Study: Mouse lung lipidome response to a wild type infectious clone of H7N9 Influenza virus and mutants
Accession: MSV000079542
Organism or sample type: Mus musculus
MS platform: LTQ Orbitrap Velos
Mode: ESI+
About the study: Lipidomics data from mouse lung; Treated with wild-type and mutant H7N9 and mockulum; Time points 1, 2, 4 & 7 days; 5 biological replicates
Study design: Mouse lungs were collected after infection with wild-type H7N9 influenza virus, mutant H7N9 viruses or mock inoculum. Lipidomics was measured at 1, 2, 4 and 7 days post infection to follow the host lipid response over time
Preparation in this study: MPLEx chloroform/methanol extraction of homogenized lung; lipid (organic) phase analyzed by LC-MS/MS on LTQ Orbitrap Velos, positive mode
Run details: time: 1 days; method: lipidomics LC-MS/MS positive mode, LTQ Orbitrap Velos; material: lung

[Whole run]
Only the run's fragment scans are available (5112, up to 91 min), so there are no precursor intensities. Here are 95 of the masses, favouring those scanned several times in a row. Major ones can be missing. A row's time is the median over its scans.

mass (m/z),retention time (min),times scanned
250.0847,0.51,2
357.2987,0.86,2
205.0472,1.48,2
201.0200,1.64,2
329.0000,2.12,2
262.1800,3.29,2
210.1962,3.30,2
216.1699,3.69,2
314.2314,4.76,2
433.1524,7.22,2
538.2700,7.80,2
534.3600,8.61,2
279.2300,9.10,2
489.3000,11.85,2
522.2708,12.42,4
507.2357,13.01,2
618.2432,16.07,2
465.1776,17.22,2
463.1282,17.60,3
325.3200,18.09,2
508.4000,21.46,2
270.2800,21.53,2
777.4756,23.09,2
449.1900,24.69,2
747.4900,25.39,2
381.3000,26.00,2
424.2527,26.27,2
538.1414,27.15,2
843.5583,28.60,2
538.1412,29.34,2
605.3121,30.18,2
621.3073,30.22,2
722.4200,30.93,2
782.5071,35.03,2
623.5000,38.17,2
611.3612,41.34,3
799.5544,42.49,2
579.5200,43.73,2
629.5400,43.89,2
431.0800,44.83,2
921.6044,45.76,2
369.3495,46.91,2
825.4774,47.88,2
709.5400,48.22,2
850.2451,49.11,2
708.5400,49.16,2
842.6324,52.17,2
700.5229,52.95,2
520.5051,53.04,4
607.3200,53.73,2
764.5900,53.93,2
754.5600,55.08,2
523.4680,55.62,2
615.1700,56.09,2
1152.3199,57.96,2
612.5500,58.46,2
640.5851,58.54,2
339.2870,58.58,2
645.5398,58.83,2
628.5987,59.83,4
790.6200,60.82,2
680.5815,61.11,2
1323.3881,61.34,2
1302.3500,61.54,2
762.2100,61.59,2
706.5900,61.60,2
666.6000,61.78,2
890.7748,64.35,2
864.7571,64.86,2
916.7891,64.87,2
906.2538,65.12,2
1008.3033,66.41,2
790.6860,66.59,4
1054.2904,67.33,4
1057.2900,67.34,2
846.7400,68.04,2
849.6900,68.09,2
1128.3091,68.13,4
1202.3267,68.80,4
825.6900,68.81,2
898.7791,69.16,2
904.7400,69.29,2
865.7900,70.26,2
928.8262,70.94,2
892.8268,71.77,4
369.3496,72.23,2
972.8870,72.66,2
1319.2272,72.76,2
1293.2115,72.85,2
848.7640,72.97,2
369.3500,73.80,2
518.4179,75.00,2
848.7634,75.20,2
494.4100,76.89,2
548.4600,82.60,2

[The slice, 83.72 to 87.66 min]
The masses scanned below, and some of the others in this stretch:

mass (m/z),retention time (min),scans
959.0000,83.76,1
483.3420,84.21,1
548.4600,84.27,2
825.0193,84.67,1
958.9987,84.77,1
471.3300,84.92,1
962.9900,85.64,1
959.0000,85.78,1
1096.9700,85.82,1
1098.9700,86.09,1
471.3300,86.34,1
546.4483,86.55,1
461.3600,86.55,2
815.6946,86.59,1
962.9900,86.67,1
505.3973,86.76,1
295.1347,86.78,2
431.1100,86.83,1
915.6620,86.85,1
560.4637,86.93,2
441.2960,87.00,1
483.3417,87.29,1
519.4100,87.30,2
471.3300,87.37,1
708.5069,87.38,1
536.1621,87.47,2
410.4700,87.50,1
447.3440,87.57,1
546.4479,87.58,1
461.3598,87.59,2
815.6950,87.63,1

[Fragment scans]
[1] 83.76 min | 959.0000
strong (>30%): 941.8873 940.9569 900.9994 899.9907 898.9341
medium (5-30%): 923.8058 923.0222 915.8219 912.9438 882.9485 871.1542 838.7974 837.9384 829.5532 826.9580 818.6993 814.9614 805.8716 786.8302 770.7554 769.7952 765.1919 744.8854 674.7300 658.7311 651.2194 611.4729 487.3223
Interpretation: Losses from the precursor: HCl to 923.0222, C5H8O4 to 826.9580.

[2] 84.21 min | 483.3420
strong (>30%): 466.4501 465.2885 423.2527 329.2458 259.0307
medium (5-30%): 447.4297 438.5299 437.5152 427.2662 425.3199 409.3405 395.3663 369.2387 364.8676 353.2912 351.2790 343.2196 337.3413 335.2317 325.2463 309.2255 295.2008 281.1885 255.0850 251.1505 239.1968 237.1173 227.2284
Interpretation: Ion formula C29H48NaO4+; adduct and structure open. This ion alone may not settle the call.

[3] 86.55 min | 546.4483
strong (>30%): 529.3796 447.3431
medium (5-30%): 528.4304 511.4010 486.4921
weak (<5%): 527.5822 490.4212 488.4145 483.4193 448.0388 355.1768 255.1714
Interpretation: Best ion formula, uncertain: C34H60NO4+. Confidence 0.54.
Fragment ions: 447.3431 C28H47O4+ (C6H13N lost)

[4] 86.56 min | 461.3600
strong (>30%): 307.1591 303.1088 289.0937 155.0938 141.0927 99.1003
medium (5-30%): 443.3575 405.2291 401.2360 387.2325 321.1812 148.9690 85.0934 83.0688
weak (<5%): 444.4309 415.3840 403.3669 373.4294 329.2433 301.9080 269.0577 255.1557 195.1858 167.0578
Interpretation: Ion formula C29H49O4+; adduct and structure open. A better scan would help confirm this. Some main peaks are unassigned, so the spectrum may be mixed.

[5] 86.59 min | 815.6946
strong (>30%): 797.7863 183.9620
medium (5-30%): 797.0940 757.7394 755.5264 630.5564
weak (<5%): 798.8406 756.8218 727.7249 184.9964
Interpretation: Best ion formula, uncertain: C47H96N2O6P+. Some main peaks are unassigned, so the spectrum may be mixed.

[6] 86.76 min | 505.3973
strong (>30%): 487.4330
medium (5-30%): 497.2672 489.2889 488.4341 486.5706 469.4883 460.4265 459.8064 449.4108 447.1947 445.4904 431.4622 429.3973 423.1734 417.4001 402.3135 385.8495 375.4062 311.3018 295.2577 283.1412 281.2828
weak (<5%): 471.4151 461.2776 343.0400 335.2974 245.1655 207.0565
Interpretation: Best ion formula, uncertain: C30H53N2O4+. A better scan would help confirm this. Some main peaks are unassigned, so the spectrum may be mixed.

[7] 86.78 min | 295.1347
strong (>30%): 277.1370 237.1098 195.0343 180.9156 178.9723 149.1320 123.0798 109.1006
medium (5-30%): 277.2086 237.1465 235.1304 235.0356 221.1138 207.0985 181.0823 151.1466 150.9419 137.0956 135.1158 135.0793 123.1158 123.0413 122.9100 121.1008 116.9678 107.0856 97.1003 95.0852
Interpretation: Reads as siloxane background ion. A better scan would help confirm this. Confidence 0.93.

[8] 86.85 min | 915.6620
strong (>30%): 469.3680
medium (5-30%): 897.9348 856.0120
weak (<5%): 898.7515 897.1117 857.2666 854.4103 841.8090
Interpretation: Best ion formula, uncertain: C56H92NaO8+. Confidence 0.52.
Fragment ions: 469.3680 C31H49O3+

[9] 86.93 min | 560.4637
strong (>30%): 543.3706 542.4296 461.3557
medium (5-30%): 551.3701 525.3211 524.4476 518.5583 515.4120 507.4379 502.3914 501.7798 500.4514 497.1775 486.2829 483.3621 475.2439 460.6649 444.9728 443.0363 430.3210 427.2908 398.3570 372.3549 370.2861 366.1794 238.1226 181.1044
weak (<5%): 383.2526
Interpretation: Best ion formula, uncertain: C35H62NO4+. A better scan would help confirm this. Some main peaks are unassigned, so the spectrum may be mixed.

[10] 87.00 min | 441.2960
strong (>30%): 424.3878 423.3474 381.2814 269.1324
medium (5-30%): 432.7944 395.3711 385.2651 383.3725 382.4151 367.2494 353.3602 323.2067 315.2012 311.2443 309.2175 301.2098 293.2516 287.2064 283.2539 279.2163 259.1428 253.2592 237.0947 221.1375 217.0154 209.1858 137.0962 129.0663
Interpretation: Best ion formula, uncertain: C26H42NaO4+. This ion alone may not settle the call. Some main peaks are unassigned, so the spectrum may be mixed.

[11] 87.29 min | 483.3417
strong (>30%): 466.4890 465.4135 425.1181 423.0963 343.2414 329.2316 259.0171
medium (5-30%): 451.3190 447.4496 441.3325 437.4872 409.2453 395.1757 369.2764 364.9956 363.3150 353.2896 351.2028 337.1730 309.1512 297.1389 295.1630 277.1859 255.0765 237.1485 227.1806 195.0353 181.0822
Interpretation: Ion formula C29H48NaO4+; adduct and structure open. This ion alone may not settle the call.

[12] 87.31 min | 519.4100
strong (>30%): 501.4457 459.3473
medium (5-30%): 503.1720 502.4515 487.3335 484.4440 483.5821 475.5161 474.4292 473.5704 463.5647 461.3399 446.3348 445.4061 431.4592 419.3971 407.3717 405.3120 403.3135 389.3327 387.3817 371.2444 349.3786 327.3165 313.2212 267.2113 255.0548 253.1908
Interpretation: Best ion formula, uncertain: C31H55N2O4+. A better scan would help confirm this.

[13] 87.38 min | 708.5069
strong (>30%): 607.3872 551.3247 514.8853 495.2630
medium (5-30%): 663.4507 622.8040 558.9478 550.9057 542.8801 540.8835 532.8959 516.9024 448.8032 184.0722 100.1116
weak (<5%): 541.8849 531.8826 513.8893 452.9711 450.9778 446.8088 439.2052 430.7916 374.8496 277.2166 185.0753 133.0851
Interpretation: Losses from the precursor: C2H7N to 663.4507. By mass alone: 100.1116 C6H14N+. Ranked ion formulas (unconfirmed): C44H71NO4P+ 0.10.

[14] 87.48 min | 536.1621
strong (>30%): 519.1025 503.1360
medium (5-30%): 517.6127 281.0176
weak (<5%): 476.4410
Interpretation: Reads as siloxane background ion. A better scan would help confirm this. Confidence 0.93.

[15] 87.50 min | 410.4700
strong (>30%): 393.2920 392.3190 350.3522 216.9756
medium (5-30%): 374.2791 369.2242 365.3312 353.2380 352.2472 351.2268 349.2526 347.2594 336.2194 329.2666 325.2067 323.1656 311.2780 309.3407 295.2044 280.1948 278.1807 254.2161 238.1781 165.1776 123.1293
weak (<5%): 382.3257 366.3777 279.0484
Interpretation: Best ion formula, uncertain: C28H60N+. A better scan would help confirm this.

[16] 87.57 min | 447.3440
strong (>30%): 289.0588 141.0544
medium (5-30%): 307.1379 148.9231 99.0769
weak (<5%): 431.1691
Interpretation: Best ion formula, uncertain: C28H47O4+. Some main peaks are unassigned, so the spectrum may be mixed.

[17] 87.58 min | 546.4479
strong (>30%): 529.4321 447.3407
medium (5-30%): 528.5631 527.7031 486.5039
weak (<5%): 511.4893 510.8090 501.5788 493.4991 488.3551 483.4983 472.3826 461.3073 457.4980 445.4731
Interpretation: Best ion formula, uncertain: C34H60NO4+. A better scan would help confirm this. Some main peaks are unassigned, so the spectrum may be mixed.

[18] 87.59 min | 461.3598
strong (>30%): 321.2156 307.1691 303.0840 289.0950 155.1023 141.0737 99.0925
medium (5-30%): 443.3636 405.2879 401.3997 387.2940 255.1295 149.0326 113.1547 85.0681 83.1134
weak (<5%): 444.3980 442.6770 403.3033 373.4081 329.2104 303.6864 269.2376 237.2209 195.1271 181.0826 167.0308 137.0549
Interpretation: Ion formula C29H49O4+; adduct and structure open. A better scan would help confirm this. Some main peaks are unassigned, so the spectrum may be mixed.

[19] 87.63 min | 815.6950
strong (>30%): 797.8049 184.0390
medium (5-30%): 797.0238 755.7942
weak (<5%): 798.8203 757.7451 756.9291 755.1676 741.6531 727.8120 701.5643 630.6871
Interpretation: Ion formula C47H96N2O6P+; adduct and structure open. A better scan would help confirm this.

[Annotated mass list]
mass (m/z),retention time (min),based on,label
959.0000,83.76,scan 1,unlabelled
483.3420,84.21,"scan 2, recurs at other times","probably C29H48NaO4+ (perhaps background, or a peak's tail)"
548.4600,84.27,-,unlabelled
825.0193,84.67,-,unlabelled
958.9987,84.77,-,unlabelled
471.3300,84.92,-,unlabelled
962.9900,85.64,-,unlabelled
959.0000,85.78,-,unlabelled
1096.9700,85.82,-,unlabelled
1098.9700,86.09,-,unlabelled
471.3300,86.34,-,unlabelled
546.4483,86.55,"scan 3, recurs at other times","tentatively C34H60NO4+ (perhaps background, or a peak's tail)"
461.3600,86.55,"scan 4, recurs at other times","probably C29H49O4+ (the spectrum may be mixed) (perhaps background, or a peak's tail)"
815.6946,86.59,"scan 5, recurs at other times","tentatively C47H96N2O6P+ (the spectrum may be mixed) (perhaps background, or a peak's tail)"
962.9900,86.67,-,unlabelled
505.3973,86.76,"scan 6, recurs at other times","tentatively C30H53N2O4+ (the spectrum may be mixed) (perhaps background, or a peak's tail)"
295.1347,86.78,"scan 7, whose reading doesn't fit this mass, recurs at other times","unlabelled (perhaps background, or a peak's tail)"
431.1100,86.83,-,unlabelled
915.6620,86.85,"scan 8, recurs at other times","tentatively C56H92NaO8+ (perhaps background, or a peak's tail)"
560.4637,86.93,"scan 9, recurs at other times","tentatively C35H62NO4+ (the spectrum may be mixed) (perhaps background, or a peak's tail)"
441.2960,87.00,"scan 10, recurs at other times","tentatively C26H42NaO4+ (the spectrum may be mixed) (perhaps background, or a peak's tail)"
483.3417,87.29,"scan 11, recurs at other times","probably C29H48NaO4+ (perhaps background, or a peak's tail)"
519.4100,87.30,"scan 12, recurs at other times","tentatively C31H55N2O4+ (perhaps background, or a peak's tail)"
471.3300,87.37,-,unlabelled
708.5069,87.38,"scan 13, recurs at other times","unlabelled (perhaps background, or a peak's tail)"
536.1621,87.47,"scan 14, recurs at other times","probably a siloxane background ion (perhaps background, or a peak's tail)"
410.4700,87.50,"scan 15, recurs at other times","tentatively C28H60N+ (perhaps background, or a peak's tail)"
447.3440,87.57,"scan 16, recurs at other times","tentatively C28H47O4+ (the spectrum may be mixed) (perhaps background, or a peak's tail)"
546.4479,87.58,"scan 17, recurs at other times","tentatively C34H60NO4+ (the spectrum may be mixed) (perhaps background, or a peak's tail)"
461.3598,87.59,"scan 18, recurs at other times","probably C29H49O4+ (the spectrum may be mixed) (perhaps background, or a peak's tail)"
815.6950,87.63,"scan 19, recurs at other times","probably C47H96N2O6P+ (perhaps background, or a peak's tail)"